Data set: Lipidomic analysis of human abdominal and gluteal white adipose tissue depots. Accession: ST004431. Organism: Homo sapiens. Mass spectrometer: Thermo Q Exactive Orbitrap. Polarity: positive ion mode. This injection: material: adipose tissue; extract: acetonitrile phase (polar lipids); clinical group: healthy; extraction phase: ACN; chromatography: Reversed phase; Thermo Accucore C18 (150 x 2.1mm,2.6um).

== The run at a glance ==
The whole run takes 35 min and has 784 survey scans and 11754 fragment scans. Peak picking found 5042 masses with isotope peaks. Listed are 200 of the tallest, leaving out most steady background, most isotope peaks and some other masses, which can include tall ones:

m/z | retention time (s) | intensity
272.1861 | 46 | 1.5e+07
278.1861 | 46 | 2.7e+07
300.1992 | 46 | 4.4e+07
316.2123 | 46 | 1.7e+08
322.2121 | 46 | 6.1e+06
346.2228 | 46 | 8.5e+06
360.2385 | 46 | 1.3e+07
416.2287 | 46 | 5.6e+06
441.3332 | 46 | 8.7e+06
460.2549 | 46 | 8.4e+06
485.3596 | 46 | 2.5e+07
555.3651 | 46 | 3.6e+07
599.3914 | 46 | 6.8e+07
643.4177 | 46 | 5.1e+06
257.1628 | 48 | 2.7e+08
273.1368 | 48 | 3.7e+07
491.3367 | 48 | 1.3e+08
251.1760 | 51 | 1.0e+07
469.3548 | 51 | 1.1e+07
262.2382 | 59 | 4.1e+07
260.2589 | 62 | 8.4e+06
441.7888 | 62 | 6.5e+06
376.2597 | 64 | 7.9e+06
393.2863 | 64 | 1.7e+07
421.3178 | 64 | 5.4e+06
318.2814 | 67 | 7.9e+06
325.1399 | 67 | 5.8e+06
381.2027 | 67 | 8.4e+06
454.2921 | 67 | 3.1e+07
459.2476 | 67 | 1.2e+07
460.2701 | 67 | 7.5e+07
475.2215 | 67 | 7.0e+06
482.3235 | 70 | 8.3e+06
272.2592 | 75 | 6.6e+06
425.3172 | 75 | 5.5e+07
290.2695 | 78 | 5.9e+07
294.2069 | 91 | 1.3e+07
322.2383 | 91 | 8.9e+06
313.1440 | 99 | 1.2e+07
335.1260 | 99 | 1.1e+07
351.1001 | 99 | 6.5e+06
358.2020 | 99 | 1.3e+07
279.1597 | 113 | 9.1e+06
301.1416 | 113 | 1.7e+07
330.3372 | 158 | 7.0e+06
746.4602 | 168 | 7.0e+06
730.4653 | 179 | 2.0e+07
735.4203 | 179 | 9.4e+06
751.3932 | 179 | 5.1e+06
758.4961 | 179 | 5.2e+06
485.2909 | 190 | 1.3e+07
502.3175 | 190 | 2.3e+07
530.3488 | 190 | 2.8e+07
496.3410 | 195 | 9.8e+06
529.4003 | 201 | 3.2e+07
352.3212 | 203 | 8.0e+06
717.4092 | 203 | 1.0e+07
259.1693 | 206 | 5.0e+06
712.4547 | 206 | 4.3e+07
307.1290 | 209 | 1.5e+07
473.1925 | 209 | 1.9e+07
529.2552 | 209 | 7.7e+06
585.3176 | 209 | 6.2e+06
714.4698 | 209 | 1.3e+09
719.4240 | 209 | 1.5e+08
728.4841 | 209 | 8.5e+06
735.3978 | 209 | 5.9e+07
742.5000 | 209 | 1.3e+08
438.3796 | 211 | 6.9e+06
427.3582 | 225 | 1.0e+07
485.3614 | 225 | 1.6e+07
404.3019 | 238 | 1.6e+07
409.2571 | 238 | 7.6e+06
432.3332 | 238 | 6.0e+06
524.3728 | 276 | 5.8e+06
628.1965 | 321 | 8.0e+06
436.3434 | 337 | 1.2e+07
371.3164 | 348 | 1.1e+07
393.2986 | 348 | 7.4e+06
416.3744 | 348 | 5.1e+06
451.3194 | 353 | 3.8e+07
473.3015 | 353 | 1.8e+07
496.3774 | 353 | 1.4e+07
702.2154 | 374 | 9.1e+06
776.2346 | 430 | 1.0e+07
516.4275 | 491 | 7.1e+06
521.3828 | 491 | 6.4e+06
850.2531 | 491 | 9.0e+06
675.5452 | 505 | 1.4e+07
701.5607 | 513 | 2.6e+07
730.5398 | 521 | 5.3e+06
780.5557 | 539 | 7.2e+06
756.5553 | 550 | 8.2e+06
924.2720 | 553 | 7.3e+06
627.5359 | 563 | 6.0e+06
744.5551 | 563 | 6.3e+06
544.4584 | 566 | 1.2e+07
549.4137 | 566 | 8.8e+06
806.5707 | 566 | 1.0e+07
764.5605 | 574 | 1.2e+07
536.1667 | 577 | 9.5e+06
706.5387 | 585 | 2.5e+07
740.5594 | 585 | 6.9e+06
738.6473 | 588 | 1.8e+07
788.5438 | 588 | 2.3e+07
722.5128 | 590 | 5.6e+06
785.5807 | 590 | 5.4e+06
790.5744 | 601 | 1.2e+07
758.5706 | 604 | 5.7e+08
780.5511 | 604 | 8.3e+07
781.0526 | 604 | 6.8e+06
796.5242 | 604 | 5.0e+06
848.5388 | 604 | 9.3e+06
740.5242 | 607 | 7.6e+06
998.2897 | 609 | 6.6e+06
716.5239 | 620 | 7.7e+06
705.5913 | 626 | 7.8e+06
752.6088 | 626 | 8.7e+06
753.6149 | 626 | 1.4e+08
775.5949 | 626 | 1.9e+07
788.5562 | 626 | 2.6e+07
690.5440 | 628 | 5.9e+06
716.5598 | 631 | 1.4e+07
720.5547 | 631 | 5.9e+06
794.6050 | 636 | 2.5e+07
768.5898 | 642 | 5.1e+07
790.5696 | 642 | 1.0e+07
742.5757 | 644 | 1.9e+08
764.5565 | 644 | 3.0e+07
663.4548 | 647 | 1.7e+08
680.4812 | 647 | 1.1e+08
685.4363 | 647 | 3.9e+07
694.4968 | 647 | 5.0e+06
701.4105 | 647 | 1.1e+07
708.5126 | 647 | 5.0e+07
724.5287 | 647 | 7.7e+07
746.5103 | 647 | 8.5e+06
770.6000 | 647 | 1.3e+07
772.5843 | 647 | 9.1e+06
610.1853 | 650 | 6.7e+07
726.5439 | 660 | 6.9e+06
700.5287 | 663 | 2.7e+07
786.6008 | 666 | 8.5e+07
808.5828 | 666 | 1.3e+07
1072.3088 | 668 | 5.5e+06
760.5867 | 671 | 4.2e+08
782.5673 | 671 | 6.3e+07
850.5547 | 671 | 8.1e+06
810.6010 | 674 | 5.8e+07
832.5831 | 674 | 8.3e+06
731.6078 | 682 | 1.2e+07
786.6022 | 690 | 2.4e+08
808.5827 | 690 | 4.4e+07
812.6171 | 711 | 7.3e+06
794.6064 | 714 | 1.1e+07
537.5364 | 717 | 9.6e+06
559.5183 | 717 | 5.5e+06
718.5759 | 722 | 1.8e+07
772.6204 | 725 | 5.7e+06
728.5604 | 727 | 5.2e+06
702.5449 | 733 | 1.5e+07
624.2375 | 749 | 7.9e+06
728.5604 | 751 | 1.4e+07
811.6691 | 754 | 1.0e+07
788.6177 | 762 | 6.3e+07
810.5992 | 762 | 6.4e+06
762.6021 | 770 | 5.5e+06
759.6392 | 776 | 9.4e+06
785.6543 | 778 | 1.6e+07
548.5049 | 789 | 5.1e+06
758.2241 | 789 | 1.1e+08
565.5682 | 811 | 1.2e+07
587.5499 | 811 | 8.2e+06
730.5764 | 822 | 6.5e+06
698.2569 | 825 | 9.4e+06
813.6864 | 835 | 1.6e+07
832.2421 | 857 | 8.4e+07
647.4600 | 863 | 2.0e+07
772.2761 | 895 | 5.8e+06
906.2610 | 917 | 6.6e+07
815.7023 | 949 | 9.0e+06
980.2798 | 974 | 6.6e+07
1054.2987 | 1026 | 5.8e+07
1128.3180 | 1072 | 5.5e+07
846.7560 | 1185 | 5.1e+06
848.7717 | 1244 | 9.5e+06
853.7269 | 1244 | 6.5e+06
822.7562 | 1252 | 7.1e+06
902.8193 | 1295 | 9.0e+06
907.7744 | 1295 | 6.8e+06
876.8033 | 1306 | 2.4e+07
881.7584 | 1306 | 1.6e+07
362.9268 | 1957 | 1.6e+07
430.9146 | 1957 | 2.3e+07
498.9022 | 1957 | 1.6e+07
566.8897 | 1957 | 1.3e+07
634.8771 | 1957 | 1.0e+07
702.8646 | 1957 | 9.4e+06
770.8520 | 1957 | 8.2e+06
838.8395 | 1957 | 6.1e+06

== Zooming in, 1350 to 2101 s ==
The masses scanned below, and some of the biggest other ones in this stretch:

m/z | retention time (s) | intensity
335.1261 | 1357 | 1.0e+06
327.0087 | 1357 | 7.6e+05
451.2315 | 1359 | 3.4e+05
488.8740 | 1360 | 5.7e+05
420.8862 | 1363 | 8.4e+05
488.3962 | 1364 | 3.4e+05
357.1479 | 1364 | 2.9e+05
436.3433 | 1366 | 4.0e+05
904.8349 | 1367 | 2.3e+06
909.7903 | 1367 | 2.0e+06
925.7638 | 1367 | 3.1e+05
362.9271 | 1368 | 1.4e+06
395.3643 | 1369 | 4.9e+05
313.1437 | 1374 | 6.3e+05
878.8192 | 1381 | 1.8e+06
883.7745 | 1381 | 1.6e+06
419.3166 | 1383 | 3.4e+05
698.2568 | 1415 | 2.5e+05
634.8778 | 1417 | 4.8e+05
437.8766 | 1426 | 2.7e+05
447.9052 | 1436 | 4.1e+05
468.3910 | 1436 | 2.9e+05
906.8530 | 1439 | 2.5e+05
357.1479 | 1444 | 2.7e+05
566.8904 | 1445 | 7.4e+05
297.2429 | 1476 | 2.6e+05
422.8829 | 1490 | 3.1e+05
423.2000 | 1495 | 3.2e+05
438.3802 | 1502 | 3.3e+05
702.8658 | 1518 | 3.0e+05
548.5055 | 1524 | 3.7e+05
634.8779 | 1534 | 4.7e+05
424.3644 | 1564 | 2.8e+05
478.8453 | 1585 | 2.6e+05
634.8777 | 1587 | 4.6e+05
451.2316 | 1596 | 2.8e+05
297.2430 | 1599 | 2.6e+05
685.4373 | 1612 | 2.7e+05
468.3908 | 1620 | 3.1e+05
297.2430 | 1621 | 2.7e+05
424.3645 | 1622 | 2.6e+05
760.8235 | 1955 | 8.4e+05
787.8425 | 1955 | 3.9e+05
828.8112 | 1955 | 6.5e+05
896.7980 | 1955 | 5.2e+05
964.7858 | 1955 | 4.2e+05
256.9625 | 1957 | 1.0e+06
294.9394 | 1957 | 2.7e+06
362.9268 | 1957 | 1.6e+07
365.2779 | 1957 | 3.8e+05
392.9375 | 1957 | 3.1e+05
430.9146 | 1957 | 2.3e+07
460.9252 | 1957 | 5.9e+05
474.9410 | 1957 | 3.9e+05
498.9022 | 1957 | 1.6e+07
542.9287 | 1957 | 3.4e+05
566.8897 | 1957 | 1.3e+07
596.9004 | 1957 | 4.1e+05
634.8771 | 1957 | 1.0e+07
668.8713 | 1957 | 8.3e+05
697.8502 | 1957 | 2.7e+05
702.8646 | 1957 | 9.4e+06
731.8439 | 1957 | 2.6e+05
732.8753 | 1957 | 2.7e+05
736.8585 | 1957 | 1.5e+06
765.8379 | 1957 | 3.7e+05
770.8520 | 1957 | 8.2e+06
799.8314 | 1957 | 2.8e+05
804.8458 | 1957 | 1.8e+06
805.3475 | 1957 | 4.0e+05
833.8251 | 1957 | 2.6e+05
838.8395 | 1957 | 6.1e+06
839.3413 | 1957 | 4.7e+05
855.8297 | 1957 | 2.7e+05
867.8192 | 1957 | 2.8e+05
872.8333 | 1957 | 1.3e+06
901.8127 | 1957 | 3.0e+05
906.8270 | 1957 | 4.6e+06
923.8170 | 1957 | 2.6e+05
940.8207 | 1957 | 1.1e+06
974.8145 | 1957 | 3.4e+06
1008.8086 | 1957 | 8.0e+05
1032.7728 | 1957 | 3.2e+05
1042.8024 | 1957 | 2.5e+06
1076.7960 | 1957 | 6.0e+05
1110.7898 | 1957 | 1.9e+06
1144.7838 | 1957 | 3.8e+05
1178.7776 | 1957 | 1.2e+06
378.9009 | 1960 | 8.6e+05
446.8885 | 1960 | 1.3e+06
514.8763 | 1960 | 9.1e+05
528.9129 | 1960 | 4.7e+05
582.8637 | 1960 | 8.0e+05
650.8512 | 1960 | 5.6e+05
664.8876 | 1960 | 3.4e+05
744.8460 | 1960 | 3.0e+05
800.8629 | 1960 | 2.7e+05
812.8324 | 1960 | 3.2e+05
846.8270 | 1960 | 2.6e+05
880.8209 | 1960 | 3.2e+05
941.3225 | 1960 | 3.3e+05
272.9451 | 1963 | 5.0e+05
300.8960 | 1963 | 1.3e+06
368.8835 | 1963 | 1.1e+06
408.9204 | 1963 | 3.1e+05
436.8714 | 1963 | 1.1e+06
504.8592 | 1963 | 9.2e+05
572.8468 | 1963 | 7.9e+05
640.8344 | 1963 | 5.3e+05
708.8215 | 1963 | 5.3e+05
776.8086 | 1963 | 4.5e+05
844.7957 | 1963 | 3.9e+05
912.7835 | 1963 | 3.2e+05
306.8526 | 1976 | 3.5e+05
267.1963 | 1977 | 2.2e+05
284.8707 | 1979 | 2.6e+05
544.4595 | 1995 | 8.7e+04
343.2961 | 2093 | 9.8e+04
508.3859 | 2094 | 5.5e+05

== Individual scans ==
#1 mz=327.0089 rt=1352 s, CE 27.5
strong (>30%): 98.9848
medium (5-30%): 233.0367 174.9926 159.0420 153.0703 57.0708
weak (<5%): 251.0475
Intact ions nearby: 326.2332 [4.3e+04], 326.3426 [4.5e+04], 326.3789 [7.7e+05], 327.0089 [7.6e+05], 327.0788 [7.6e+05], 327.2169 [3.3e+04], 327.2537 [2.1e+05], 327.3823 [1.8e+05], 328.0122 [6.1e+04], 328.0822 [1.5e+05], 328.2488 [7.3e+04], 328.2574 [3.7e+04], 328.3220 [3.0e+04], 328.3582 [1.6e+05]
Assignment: Ion formula probably C9H19Cl3O4P+. The spectrum may be mixed.

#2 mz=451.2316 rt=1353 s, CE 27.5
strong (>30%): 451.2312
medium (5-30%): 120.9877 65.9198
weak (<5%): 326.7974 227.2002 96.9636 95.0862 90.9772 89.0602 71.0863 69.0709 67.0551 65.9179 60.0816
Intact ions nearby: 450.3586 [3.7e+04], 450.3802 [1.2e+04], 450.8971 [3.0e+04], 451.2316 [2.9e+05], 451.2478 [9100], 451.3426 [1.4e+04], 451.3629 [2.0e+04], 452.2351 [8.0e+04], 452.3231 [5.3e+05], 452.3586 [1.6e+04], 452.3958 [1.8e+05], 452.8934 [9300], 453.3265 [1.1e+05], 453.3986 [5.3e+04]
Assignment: The ion is C22H36NaO8+. Another ion of the same compound would help confirm this.

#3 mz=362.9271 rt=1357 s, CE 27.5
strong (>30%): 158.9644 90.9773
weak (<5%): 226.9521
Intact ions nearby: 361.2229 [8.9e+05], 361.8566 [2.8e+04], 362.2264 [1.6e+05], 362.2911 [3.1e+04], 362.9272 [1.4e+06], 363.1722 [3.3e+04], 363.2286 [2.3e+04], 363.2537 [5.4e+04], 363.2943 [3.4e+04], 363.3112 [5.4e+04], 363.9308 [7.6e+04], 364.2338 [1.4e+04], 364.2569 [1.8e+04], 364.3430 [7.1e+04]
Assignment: Reads as salt cluster ion.

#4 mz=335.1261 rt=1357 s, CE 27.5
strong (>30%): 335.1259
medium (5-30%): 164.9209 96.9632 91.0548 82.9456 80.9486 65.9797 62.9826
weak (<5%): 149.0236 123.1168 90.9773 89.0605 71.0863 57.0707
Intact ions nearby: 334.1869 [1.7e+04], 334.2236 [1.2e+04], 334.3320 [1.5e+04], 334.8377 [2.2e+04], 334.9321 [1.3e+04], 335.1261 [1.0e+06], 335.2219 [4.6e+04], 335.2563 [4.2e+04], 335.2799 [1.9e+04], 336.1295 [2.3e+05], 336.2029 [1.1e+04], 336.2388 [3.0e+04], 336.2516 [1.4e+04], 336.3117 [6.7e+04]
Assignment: The ion is C19H20NaO4+. Another ion of the same compound would help confirm this.

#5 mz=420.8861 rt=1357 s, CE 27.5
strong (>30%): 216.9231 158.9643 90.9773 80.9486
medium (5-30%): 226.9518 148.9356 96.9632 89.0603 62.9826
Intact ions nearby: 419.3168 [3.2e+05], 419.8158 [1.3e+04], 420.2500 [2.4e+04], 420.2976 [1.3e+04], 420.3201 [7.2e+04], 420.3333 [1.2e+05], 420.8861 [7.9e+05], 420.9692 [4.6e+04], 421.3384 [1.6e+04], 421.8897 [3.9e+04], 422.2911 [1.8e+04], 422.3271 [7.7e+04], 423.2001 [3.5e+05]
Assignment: Reads as inorganic or metal-containing ion.

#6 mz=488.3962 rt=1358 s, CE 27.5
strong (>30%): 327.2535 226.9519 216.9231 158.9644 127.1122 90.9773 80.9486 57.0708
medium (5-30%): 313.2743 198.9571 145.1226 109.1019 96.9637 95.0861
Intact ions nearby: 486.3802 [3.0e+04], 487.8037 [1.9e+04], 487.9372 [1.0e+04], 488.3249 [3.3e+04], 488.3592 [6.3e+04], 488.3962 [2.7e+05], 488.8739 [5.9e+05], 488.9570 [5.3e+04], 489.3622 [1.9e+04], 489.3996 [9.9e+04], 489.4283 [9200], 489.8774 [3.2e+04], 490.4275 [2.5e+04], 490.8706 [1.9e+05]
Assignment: The ion is C27H54NO6+. Some main peaks are unassigned, so the spectrum may be mixed. The spectrum may be mixed.

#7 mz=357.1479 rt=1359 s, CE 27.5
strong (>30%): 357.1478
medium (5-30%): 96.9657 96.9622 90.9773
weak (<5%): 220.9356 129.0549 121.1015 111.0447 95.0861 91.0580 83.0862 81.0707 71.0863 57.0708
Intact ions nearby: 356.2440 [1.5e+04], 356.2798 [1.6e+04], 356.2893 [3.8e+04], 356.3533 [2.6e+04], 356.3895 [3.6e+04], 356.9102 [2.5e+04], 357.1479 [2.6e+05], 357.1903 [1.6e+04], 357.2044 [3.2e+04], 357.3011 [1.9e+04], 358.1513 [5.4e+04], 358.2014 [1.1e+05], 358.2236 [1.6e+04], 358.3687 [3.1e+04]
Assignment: Small ions: 129.0549 C6H9O3+, 121.1015 C9H13+, 111.0447 C6H7O2+, 95.0861 C7H11+, 83.0862 C6H11+.

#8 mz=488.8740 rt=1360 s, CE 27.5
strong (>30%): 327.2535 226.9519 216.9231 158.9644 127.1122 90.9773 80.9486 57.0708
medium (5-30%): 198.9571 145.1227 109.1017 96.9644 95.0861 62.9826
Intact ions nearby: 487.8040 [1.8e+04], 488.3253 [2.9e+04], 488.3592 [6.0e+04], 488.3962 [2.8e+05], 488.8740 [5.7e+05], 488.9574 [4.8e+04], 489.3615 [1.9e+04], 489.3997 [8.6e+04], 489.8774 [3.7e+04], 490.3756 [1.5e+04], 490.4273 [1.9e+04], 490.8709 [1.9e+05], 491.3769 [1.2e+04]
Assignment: Reads as inorganic or metal-containing ion.

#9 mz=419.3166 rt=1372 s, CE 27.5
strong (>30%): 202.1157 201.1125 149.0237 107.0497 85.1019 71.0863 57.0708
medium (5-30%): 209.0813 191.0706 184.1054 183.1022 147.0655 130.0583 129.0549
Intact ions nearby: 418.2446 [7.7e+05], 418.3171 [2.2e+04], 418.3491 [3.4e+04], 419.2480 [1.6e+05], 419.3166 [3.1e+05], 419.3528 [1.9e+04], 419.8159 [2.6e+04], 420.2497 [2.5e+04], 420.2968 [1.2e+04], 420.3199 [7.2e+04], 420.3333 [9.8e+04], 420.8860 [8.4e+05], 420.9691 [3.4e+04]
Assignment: C26H43O4+; most likely C26H42O4 as [M+H]+. No structure assigned.
Annotated peaks:
  209.0813 = C11H13O4+
  201.1125 = C10H17O4+
  191.0706 = C11H11O3+
  183.1022 = C10H15O3+
  149.0237 = C8H5O3+
  147.0655 = C6H11O4+
  129.0549 = C6H9O3+
  107.0497 = C7H7O+
  85.1019 = C6H13+
  71.0863 = C5H11+
  57.0708 = C4H9+
Structure candidates for C26H42O4 [M+H]+, most likely first:
  0.21 Diisononyl phthalate, CC(C)CCCCCCOC(=O)c1ccccc1C(=O)OCCCCCCC(C)C
  0.07 Bis(3,5,5-trimethylhexyl) phthalate, CC(CCOC(=O)c1ccccc1C(=O)OCCC(C)CC(C)(C)C)CC(C)(C)C
  0.05 Dinonyl phthalate, CCCCCCCCCOC(=O)c1ccccc1C(=O)OCCCCCCCCC
  0.03 bis(4,6-dimethylheptyl) benzene-1,2-dicarboxylate, CC(C)CC(C)CCCOC(=O)c1ccccc1C(=O)OCCCC(C)CC(C)C
  0.64 none of these

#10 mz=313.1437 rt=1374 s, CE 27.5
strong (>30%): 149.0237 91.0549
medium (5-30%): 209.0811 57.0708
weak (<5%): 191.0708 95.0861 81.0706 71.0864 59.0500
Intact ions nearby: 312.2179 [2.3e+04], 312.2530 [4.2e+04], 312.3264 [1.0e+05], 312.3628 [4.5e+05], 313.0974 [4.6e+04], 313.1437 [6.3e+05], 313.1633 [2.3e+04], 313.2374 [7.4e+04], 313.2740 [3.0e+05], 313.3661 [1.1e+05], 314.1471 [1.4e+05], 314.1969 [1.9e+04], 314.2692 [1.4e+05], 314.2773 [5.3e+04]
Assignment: [M+H]+ of C19H20O4: Benzyl butyl phthalate, CCCCOC(=O)c1ccccc1C(=O)OCc1ccccc1, or an isomer much like it. Likely class: Benzene and substituted derivatives.
Annotated peaks:
  209.0811 = C11H13O4+ (C8H8 lost)
  191.0708 = C11H11O3+ (C8H10O lost)
  149.0237 = C8H5O3+ (C11H16O lost)
  95.0861 = C7H11+
  91.0549 = C7H7+
  81.0706 = C6H9+
  71.0864 = C5H11+
  59.0500 = C3H7O+
  57.0708 = C4H9+

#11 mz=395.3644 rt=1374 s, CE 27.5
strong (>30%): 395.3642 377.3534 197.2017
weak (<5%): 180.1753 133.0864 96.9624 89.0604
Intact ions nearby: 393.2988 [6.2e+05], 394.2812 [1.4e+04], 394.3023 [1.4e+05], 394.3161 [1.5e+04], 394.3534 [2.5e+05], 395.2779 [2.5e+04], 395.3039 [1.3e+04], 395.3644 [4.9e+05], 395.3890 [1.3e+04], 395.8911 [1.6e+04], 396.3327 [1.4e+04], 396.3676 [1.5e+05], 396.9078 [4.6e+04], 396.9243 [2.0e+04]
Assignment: Ion formula probably C24H47N2O2+.
Annotated peaks:
  395.3642 = C24H47N2O2+ precursor
  377.3534 = C24H45N2O+ (H2O lost)
  197.2017 = C12H25N2+ (C12H22O2 lost)
  180.1753 = C12H22N+

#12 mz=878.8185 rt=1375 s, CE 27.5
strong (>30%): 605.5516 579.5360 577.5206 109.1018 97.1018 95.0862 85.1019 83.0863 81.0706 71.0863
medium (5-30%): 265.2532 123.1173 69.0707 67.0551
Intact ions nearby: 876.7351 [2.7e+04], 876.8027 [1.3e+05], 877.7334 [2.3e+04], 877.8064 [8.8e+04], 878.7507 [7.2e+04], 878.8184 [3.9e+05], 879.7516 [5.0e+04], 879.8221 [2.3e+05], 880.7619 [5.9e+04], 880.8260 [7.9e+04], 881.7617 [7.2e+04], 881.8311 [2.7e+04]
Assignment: [M+NH4]+ of TG 52:1, C55H104O6 (rule-based lipid annotation). Only the total of carbons and double bonds is known.
Annotated peaks:
  605.5516 = C39H73O4+
  579.5360 = C37H71O4+
  577.5206 = C37H69O4+
  265.2532 = C18H33O+
  123.1173 = C9H15+
  109.1018 = C8H13+
  97.1018 = C7H13+
  95.0862 = C7H11+
  85.1019 = C6H13+
  83.0863 = C6H11+
  81.0706 = C6H9+
  71.0863 = C5H11+
  69.0707 = C5H9+
  67.0551 = C5H7+

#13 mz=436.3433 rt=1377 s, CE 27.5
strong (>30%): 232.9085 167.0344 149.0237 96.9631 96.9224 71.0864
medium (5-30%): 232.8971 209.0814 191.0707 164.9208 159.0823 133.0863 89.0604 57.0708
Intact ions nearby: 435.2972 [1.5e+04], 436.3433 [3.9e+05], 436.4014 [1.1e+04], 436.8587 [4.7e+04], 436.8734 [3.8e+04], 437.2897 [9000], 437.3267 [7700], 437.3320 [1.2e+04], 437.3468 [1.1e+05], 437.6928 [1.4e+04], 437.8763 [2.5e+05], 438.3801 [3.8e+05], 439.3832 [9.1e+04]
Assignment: C26H46NO4+; most likely C26H42O4 as [M+NH4]+. No structure assigned. Likely class: Benzene and substituted derivatives.
Annotated peaks:
  209.0814 = C11H13O4+
  191.0707 = C11H11O3+
  167.0344 = C8H7O4+
  149.0237 = C8H5O3+
  71.0864 = C5H11+
  57.0708 = C4H9+
Structure candidates for C26H42O4 [M+NH4]+, most likely first:
  0.15 3-O-pentadecyl 1-O-propyl benzene-1,3-dicarboxylate, CCCCCCCCCCCCCCCOC(=O)c1cccc(C(=O)OCCC)c1
  0.03 CCCCCCCCCCCCCCCOC(=O)c1ccc(C(=O)OCCC)cc1 (in silico)
  0.82 none of these

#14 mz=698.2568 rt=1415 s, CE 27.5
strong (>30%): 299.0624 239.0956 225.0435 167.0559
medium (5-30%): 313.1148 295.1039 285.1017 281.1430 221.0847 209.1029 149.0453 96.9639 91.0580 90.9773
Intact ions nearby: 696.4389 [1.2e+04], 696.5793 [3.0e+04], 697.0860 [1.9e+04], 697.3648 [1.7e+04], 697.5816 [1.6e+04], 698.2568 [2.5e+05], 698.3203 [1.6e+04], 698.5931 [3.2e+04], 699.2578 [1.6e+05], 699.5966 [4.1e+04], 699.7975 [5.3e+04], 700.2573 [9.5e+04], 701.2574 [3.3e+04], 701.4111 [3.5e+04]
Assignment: Reads as siloxane background ion.

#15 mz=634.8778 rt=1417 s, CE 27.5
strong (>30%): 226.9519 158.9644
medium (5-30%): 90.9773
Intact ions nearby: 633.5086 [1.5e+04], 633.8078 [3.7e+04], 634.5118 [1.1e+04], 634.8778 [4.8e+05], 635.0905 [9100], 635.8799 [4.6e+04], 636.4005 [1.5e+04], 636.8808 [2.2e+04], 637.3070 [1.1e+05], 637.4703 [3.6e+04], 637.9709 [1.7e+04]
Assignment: Reads as salt cluster ion.

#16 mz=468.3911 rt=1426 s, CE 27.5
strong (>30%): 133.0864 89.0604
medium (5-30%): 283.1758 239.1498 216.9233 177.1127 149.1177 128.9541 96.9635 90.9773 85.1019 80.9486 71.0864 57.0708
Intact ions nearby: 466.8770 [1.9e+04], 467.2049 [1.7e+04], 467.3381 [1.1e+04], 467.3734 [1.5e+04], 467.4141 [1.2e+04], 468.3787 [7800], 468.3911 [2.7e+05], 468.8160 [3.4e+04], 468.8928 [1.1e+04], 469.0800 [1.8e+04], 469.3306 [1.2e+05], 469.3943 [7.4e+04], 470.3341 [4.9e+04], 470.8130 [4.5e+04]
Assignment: C24H54NO7+; most likely C24H50O7 as [M+NH4]+. No structure assigned. Likely class: Organooxygen compounds.
Annotated peaks:
  283.1758 = C12H27O7+ (C12H27N lost)
  239.1498 = C10H23O6+
  149.1177 = C7H17O3+
  85.1019 = C6H13+
  71.0864 = C5H11+
  57.0708 = C4H9+
Structure candidates for C24H50O7 [M+NH4]+, most likely first:
  0.36 Hexaethylene glycol monododecyl ether, CCCCCCCCCCCCOCCOCCOCCOCCOCCOCCO
  0.64 none of these

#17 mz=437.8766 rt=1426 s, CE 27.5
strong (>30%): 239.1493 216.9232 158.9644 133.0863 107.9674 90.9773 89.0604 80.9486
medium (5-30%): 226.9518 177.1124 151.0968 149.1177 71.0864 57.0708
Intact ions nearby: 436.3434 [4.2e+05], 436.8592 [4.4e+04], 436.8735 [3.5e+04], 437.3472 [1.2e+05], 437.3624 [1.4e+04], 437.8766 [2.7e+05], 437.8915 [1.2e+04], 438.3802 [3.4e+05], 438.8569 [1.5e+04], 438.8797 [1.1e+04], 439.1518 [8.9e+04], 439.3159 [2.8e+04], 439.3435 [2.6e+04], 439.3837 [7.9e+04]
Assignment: Small ions: 151.0968 C6H15O4+, 149.1177 C7H17O3+, 133.0863 C6H13O3+, 89.0604 C4H9O2+. Commonly read as 133.0863 (polyethylene glycol unit), 89.0604 (polyethylene glycol unit), though other structures fit.

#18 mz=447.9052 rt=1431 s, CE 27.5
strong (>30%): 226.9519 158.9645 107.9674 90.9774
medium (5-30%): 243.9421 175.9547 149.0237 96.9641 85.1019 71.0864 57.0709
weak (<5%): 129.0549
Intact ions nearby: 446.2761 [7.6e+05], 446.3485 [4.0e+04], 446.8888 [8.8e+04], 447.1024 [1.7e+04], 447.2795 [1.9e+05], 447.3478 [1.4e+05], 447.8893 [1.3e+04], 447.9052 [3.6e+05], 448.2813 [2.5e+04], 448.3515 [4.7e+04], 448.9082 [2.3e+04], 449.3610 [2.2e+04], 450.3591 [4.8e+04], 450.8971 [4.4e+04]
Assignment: Reads as inorganic or metal-containing ion.

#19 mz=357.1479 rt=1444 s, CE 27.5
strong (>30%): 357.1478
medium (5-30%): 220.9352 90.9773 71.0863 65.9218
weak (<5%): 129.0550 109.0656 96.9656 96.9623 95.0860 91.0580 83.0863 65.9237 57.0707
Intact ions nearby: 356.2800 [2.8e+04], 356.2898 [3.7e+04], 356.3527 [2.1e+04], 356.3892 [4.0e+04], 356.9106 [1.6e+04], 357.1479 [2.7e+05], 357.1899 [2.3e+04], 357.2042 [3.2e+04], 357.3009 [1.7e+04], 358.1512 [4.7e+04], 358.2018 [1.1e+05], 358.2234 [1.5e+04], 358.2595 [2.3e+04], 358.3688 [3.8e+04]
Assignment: Small ions: 129.0550 C6H9O3+, 109.0656 C7H9O+, 95.0860 C7H11+, 83.0863 C6H11+.

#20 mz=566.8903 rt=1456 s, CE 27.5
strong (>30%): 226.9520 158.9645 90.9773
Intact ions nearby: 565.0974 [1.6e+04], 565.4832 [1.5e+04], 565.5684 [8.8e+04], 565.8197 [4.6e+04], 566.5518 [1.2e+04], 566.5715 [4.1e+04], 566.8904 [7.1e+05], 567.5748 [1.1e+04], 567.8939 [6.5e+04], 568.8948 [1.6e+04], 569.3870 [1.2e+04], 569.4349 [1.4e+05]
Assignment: Reads as salt cluster ion.

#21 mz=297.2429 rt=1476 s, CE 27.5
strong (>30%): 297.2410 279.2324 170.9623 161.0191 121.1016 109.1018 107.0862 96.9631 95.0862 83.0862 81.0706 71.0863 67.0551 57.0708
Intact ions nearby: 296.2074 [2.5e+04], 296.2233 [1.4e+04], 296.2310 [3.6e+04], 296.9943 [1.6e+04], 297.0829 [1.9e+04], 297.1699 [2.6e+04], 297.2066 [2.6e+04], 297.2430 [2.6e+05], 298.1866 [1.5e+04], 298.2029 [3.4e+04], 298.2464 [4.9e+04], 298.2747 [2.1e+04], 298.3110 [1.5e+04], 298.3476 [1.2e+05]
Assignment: Mass differences fit H2O to 279.2324. Small ions: 121.1016 C9H13+, 109.1018 C8H13+, 107.0862 C8H11+, 95.0862 C7H11+, 83.0862 C6H11+, 81.0706 C6H9+.

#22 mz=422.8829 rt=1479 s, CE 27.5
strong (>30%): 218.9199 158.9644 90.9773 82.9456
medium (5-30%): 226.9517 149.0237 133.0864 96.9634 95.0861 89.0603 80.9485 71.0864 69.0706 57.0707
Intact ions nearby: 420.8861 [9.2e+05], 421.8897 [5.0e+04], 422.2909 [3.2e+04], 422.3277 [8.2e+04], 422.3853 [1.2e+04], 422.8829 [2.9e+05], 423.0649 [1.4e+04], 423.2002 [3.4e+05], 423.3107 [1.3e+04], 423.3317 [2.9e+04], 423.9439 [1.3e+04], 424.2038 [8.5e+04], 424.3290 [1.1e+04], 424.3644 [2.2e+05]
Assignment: Reads as inorganic or metal-containing ion. The spectrum may be mixed.

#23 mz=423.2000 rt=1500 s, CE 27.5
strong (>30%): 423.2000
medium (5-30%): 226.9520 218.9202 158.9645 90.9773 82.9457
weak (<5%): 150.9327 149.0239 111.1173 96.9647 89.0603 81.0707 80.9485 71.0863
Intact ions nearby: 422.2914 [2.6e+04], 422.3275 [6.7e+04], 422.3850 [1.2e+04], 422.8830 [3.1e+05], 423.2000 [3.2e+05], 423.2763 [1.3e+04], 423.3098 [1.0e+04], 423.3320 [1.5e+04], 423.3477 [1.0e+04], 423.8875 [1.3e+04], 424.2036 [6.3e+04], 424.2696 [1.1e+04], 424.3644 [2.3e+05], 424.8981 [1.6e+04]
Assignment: The ion is C20H32NaO8+. Another ion of the same compound would help confirm this. The spectrum may be mixed.

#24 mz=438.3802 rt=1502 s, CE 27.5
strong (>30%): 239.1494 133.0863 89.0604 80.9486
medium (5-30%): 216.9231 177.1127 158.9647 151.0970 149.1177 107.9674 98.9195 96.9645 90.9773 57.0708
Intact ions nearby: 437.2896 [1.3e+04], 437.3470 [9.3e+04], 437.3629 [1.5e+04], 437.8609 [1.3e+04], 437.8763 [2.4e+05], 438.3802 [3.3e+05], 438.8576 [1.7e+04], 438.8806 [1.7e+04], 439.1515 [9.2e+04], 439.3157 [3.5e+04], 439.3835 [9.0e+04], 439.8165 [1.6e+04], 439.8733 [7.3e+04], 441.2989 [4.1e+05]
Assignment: C23H52NO6+; most likely C23H48O6 as [M+NH4]+. No structure assigned. Likely class: Organooxygen compounds.
Annotated peaks:
  239.1494 = C10H23O6+ (C13H29N lost)
  151.0970 = C6H15O4+
  149.1177 = C7H17O3+
  57.0708 = C4H9+

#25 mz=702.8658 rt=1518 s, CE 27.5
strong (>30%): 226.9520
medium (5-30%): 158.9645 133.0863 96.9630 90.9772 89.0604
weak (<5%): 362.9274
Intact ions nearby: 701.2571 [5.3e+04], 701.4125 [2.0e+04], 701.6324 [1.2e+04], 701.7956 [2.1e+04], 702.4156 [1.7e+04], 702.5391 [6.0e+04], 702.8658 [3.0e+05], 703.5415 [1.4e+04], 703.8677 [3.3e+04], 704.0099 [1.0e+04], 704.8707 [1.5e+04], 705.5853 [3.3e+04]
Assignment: Small ions: 133.0863 C6H13O3+, 89.0604 C4H9O2+.

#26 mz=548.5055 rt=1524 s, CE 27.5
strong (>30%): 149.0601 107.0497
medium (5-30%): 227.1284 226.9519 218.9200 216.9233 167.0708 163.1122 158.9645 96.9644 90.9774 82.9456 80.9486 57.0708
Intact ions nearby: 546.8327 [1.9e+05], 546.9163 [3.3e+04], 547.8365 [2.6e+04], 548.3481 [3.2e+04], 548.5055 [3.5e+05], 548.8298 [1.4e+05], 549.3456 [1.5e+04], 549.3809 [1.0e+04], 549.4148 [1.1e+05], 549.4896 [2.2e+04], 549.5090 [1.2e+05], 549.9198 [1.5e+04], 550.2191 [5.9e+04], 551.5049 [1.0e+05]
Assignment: Likely Irganox 1076, CCCCCCCCCCCCCCCCCCOC(=O)CCc1cc(C(C)(C)C)c(O)c(C(C)(C)C)c1 or a close isomer (C35H62O3, [M+NH4]+). Likely class: Fatty Acyls.
Annotated peaks:
  167.0708 = C9H11O3+
  163.1122 = C11H15O+
  149.0601 = C9H9O2+
  107.0497 = C7H7O+
  57.0708 = C4H9+

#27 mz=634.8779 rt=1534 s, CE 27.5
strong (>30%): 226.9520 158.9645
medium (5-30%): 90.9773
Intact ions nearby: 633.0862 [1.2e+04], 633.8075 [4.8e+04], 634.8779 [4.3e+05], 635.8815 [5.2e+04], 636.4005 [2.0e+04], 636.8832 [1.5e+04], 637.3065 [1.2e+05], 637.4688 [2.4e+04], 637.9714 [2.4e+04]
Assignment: Reads as salt cluster ion.

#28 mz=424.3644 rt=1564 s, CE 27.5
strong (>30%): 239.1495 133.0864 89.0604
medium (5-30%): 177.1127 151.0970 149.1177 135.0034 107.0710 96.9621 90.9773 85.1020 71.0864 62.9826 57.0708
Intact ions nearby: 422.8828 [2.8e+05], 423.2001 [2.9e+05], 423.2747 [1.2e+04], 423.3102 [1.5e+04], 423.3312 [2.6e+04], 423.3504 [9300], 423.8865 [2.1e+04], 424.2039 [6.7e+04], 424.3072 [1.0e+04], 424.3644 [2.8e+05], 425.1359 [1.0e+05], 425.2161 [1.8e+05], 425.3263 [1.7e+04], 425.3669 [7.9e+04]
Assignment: Likely Laureth-5, CCCCCCCCCCCCOCCOCCOCCOCCOCCO or a close isomer (C22H46O6, [M+NH4]+). Likely class: Organooxygen compounds.
Annotated peaks:
  239.1495 = C10H23O6+ (C12H27N lost)
  151.0970 = C6H15O4+
  149.1177 = C7H17O3+
  107.0710 = C4H11O3+
  85.1020 = C6H13+
  71.0864 = C5H11+
  57.0708 = C4H9+
Structure candidates for C22H46O6 [M+NH4]+, most likely first:
  0.28 Laureth-5, CCCCCCCCCCCCOCCOCCOCCOCCOCCO
  0.11 CCCCCCCCCCC(C)OCCOCCOCCOCCOCCO
  0.61 none of these

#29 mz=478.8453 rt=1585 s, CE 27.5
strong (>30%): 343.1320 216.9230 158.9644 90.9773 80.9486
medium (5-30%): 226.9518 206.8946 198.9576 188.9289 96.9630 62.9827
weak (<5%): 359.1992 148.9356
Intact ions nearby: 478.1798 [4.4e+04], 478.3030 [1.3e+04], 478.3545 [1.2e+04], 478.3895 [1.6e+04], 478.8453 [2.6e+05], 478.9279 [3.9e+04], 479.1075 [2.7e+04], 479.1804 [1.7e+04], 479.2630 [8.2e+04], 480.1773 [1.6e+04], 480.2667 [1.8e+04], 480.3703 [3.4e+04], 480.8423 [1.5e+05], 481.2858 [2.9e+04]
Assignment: Reads as inorganic or metal-containing ion.

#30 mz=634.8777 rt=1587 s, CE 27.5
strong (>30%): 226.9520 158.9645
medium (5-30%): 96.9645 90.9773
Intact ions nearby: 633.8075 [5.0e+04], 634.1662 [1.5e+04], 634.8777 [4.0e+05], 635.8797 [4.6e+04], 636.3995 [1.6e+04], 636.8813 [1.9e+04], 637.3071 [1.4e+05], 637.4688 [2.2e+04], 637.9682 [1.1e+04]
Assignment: Reads as salt cluster ion.

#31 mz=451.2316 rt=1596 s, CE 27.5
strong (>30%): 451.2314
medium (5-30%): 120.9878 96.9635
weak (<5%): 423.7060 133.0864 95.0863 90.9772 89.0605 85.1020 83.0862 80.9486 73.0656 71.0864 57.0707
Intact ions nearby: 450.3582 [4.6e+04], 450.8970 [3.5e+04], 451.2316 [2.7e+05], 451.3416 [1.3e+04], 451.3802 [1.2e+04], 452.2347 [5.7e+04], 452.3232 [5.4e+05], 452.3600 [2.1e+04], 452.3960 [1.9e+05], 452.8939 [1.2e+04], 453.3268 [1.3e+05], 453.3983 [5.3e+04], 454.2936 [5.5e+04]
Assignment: The ion is C22H36NaO8+. Another ion of the same compound would help confirm this.

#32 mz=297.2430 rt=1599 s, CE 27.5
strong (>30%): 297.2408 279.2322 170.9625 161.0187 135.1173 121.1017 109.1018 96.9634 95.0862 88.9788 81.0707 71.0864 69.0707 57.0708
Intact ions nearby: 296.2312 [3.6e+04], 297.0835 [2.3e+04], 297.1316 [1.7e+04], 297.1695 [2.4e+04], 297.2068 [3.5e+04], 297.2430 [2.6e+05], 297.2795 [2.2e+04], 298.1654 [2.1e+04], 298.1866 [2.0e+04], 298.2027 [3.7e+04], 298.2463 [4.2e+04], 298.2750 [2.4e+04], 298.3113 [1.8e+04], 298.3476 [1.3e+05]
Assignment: Mass differences fit H2O to 279.2322. Small ions: 135.1173 C10H15+, 121.1017 C9H13+, 109.1018 C8H13+, 95.0862 C7H11+.

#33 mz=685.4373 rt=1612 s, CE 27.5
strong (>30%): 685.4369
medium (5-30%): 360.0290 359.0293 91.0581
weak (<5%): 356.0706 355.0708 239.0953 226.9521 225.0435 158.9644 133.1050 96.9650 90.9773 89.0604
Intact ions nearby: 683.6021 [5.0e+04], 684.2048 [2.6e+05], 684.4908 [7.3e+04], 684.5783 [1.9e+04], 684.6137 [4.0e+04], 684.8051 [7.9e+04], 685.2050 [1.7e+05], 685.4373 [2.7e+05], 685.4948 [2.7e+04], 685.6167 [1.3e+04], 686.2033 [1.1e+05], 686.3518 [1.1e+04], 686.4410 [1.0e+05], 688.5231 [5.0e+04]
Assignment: The ion is C42H63NaO4P+. Another ion of the same compound would help confirm this.

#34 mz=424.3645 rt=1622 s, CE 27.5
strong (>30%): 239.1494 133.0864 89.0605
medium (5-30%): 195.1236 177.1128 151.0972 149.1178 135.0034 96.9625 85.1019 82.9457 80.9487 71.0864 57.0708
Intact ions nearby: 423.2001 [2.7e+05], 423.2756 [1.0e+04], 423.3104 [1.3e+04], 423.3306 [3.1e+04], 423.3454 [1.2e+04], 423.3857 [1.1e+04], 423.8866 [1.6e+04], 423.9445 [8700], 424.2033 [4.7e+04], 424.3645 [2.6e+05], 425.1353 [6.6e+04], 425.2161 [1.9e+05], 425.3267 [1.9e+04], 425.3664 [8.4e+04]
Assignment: Likely Laureth-5, CCCCCCCCCCCCOCCOCCOCCOCCOCCO or a close isomer (C22H46O6, [M+NH4]+). Likely class: Organooxygen compounds.
Annotated peaks:
  239.1494 = C10H23O6+ (C12H27N lost)
  195.1236 = C8H19O5+
  151.0972 = C6H15O4+
  149.1178 = C7H17O3+
  85.1019 = C6H13+
  71.0864 = C5H11+
  57.0708 = C4H9+
Structure candidates for C22H46O6 [M+NH4]+, most likely first:
  0.28 Laureth-5, CCCCCCCCCCCCOCCOCCOCCOCCOCCO
  0.17 CCCCCCCCCCC(C)OCCOCCOCCOCCOCCO
  0.09 CCCCCCCCCC(CC)OCCOCCOCCOCCOCCO
  0.04 CCCCCCCC(CCCC)OCCOCCOCCOCCOCCO
  0.42 none of these

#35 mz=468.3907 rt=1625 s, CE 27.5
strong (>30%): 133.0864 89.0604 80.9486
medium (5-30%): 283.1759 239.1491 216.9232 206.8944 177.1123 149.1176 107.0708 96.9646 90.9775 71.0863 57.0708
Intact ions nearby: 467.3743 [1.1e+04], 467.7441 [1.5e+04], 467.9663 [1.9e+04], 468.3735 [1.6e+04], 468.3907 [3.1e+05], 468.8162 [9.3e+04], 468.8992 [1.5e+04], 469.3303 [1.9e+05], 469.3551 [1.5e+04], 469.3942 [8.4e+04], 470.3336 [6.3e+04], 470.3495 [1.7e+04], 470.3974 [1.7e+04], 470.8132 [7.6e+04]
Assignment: C24H54NO7+; most likely C24H50O7 as [M+NH4]+. No structure assigned. Likely class: Organooxygen compounds.
Annotated peaks:
  283.1759 = C12H27O7+ (C12H27N lost)
  239.1491 = C10H23O6+
  149.1176 = C7H17O3+
  107.0708 = C4H11O3+
  71.0863 = C5H11+
  57.0708 = C4H9+
Structure candidates for C24H50O7 [M+NH4]+, most likely first:
  0.36 Hexaethylene glycol monododecyl ether, CCCCCCCCCCCCOCCOCCOCCOCCOCCOCCO
  0.64 none of these

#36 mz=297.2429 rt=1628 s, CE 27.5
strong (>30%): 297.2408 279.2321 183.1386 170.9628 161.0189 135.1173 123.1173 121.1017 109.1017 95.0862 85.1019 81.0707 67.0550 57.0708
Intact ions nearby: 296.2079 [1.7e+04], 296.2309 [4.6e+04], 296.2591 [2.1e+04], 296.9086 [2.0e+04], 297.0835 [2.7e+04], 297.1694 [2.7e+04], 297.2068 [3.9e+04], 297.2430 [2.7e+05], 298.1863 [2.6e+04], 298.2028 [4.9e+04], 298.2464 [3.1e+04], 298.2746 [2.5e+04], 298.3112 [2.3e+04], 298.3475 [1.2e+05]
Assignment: Mass differences fit H2O to 279.2321. Small ions: 135.1173 C10H15+, 123.1173 C9H15+, 121.1017 C9H13+, 109.1017 C8H13+, 95.0862 C7H11+, 85.1019 C6H13+.

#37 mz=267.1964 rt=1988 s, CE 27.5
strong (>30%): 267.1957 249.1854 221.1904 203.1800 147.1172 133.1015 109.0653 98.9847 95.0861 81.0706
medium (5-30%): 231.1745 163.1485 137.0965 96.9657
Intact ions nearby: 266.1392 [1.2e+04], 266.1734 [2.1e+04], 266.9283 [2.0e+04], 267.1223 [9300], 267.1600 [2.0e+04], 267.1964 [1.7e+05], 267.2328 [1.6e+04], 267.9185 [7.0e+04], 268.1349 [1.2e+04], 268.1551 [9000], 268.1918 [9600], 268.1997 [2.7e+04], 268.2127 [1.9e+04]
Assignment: The ion is C16H27O3+.
Annotated peaks:
  267.1957 = C16H27O3+ precursor
  249.1854 = C16H25O2+ (H2O lost)
  231.1745 = C16H23O+ (2 H2O lost)
  221.1904 = C15H25O+ (CH2O2 lost)
  203.1800 = C15H23+ (CH2O2 + H2O lost)
  163.1485 = C12H19+ (C4H8O3 lost)
  147.1172 = C11H15+ (C5H12O3 lost)
  137.0965 = C9H13O+ (C7H14O2 lost)
  133.1015 = C10H13+ (C6H14O3 lost)
  109.0653 = C7H9O+ (C9H18O2 lost)
  95.0861 = C7H11+ (C9H16O3 lost)
  81.0706 = C6H9+ (C10H18O3 lost)

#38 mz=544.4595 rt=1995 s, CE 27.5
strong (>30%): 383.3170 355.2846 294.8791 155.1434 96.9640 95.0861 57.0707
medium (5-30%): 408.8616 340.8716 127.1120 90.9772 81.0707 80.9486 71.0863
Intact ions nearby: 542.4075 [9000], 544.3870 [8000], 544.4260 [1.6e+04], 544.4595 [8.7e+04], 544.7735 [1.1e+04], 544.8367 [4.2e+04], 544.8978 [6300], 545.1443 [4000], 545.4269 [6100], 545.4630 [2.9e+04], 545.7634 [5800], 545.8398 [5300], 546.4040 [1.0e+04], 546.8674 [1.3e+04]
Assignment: C31H62NO6+; most likely C31H58O6 as [M+NH4]+. No structure assigned. Likely class: Glycerolipids.
Annotated peaks:
  383.3170 = C23H43O4+ (C8H19NO2 lost)
  355.2846 = C21H39O4+ (C10H23NO2 lost)
  155.1434 = C10H19O+
  127.1120 = C8H15O+
  95.0861 = C7H11+
  81.0707 = C6H9+
  71.0863 = C5H11+
  57.0707 = C4H9+

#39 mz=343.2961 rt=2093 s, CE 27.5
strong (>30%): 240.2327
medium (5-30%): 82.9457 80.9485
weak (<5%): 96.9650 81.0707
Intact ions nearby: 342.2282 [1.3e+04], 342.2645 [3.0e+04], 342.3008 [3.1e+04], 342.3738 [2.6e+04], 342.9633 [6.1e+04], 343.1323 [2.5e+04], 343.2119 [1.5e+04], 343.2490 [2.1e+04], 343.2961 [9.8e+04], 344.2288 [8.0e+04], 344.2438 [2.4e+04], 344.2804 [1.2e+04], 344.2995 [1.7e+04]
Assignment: The ion is C19H39N2O3+. Likely class: Carboxylic acids and derivatives.
Annotated peaks:
  240.2327 = C15H30NO+ (C4H9NO2 lost)
  81.0707 = C6H9+

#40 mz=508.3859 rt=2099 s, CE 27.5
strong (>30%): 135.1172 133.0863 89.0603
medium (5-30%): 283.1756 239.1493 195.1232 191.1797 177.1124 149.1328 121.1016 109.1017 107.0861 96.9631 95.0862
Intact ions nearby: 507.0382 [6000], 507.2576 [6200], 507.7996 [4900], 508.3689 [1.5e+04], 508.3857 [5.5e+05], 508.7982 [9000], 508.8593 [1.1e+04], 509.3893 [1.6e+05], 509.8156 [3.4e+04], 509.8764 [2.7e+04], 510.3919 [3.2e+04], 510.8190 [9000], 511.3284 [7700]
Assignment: C26H54NO8+; most likely C26H50O8 as [M+NH4]+. No structure assigned.
Annotated peaks:
  283.1756 = C12H27O7+
  239.1493 = C10H23O6+
  195.1232 = C8H19O5+
  191.1797 = C14H23+
  177.1124 = C8H17O4+
  149.1328 = C11H17+
  135.1172 = C10H15+
  133.0863 = C6H13O3+
  121.1016 = C9H13+
  109.1017 = C8H13+
  107.0861 = C8H11+
  95.0862 = C7H11+
  89.0603 = C4H9O2+

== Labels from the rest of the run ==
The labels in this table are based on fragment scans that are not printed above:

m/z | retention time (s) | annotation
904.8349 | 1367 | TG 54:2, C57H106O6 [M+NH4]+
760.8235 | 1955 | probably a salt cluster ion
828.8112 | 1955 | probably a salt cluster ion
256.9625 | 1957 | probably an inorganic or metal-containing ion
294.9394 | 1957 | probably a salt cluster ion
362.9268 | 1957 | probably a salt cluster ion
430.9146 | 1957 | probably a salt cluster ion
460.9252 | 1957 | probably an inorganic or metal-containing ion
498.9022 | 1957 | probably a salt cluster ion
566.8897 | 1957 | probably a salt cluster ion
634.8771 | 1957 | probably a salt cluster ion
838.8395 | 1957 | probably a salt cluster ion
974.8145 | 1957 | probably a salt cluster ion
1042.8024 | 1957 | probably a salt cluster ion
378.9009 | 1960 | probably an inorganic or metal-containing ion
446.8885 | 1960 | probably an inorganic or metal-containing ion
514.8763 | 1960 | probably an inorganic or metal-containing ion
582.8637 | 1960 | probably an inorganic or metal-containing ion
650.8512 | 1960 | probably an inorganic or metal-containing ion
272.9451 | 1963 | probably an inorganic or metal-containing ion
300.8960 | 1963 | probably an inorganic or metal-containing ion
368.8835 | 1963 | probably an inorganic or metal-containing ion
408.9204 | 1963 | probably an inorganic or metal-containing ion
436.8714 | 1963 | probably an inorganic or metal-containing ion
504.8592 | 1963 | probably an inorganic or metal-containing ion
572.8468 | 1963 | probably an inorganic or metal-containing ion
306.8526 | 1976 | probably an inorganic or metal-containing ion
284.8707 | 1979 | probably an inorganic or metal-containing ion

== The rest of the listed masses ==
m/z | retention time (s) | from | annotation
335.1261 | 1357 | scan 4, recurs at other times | probably C19H20NaO4+ (perhaps background, or a peak's tail)
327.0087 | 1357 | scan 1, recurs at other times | tentatively C9H19Cl3O4P+ (the spectrum may be mixed) (perhaps background, or a peak's tail)
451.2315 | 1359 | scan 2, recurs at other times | probably C22H36NaO8+ (perhaps background, or a peak's tail)
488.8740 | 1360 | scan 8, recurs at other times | probably an inorganic or metal-containing ion (perhaps background, or a peak's tail)
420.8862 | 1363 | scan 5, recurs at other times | probably an inorganic or metal-containing ion (perhaps background, or a peak's tail)
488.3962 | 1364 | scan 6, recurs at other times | probably C27H54NO6+ (the spectrum may be mixed) (perhaps background, or a peak's tail)
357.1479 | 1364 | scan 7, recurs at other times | no label (perhaps background, or a peak's tail)
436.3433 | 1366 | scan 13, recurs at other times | probably C26H42O4 [M+NH4]+ (perhaps background, or a peak's tail)
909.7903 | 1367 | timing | probably [M+Na]+ of the molecule that gives 904.8349 (TG 54:2)
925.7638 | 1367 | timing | probably [M+K]+ of the molecule that gives 904.8349 (TG 54:2)
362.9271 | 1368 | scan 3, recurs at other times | probably a salt cluster ion (perhaps background, or a peak's tail)
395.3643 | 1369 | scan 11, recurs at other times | tentatively C24H47N2O2+ (perhaps background, or a peak's tail)
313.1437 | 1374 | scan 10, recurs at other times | Benzyl butyl phthalate or an isomer, C19H20O4 [M+H]+, usually a lab contaminant (perhaps background, or a peak's tail)
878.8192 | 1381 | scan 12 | TG 52:1, C55H104O6 [M+NH4]+
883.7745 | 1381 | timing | probably [M+Na]+ of the molecule that gives 878.8192 (TG 52:1)
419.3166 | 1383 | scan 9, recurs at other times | probably C26H42O4 [M+H]+ (perhaps background, or a peak's tail)
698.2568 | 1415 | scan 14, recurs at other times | probably a siloxane background ion (perhaps background, or a peak's tail)
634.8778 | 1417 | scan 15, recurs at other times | probably a salt cluster ion (perhaps background, or a peak's tail)
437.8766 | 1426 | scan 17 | no label
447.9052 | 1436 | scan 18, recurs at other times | probably an inorganic or metal-containing ion (perhaps background, or a peak's tail)
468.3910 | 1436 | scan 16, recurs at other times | probably C24H50O7 [M+NH4]+ (perhaps background, or a peak's tail)
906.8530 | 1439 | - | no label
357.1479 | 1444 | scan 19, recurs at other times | no label (perhaps background, or a peak's tail)
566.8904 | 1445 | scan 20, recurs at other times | probably a salt cluster ion (perhaps background, or a peak's tail)
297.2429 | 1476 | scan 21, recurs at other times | no label (perhaps background, or a peak's tail)
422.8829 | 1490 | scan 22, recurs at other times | probably an inorganic or metal-containing ion (perhaps background, or a peak's tail)
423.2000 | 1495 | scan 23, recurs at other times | probably C20H32NaO8+ (the spectrum may be mixed) (perhaps background, or a peak's tail)
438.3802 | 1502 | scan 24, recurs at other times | probably C23H48O6 [M+NH4]+ (perhaps background, or a peak's tail)
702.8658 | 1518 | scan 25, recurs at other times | no label (perhaps background, or a peak's tail)
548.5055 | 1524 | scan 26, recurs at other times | likely Irganox 1076 or an isomer, C35H62O3 [M+NH4]+, usually a lab contaminant (perhaps background, or a peak's tail)
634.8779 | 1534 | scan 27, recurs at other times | probably a salt cluster ion (perhaps background, or a peak's tail)
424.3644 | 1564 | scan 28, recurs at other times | likely Laureth-5 or an isomer, C22H46O6 [M+NH4]+, usually a lab contaminant (perhaps background, or a peak's tail)
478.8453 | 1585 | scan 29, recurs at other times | probably an inorganic or metal-containing ion (perhaps background, or a peak's tail)
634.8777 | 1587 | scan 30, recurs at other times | probably a salt cluster ion (perhaps background, or a peak's tail)
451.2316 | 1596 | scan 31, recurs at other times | probably C22H36NaO8+ (perhaps background, or a peak's tail)
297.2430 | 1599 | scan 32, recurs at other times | no label (perhaps background, or a peak's tail)
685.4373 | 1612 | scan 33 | probably C42H63NaO4P+
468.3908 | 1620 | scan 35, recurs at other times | probably C24H50O7 [M+NH4]+ (perhaps background, or a peak's tail)
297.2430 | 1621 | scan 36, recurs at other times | no label (perhaps background, or a peak's tail)
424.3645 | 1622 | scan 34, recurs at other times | likely Laureth-5 or an isomer, C22H46O6 [M+NH4]+, usually a lab contaminant (perhaps background, or a peak's tail)
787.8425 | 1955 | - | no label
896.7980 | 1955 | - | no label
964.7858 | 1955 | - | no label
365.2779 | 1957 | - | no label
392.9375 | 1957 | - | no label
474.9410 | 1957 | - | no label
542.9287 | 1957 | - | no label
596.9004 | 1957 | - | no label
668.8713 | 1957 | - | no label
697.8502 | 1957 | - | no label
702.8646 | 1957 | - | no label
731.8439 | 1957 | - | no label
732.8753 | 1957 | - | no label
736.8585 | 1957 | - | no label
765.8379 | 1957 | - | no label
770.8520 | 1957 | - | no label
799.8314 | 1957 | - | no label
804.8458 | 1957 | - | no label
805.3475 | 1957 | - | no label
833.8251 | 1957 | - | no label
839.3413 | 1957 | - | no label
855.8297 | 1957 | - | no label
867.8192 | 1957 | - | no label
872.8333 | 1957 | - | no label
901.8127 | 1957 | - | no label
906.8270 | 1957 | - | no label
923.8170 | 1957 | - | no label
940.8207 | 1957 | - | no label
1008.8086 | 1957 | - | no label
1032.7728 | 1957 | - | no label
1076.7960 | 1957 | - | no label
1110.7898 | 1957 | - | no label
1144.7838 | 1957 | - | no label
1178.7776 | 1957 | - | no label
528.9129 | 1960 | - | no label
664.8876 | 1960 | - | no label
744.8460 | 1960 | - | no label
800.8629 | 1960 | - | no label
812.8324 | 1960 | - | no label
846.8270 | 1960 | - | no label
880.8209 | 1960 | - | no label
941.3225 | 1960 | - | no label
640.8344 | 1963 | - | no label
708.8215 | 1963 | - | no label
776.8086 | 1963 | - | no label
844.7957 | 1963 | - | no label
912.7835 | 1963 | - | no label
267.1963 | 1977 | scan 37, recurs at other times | C16H27O3+ (perhaps background, or a peak's tail)
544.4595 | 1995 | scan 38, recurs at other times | probably C31H58O6 [M+NH4]+ (perhaps background, or a peak's tail)
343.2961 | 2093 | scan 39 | C19H39N2O3+
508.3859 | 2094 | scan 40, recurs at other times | probably C26H50O8 [M+NH4]+ (perhaps background, or a peak's tail)

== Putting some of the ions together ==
- At 1367 s, 3 masses probably come from one molecule, TG 54:2 (C57H106O6): 904.8349 [M+NH4]+, 909.7903 [M+Na]+ and 925.7638 [M+K]+.
- At 1381 s, 2 masses probably come from one molecule, TG 52:1 (C55H104O6): 878.8192 [M+NH4]+ and 883.7745 [M+Na]+.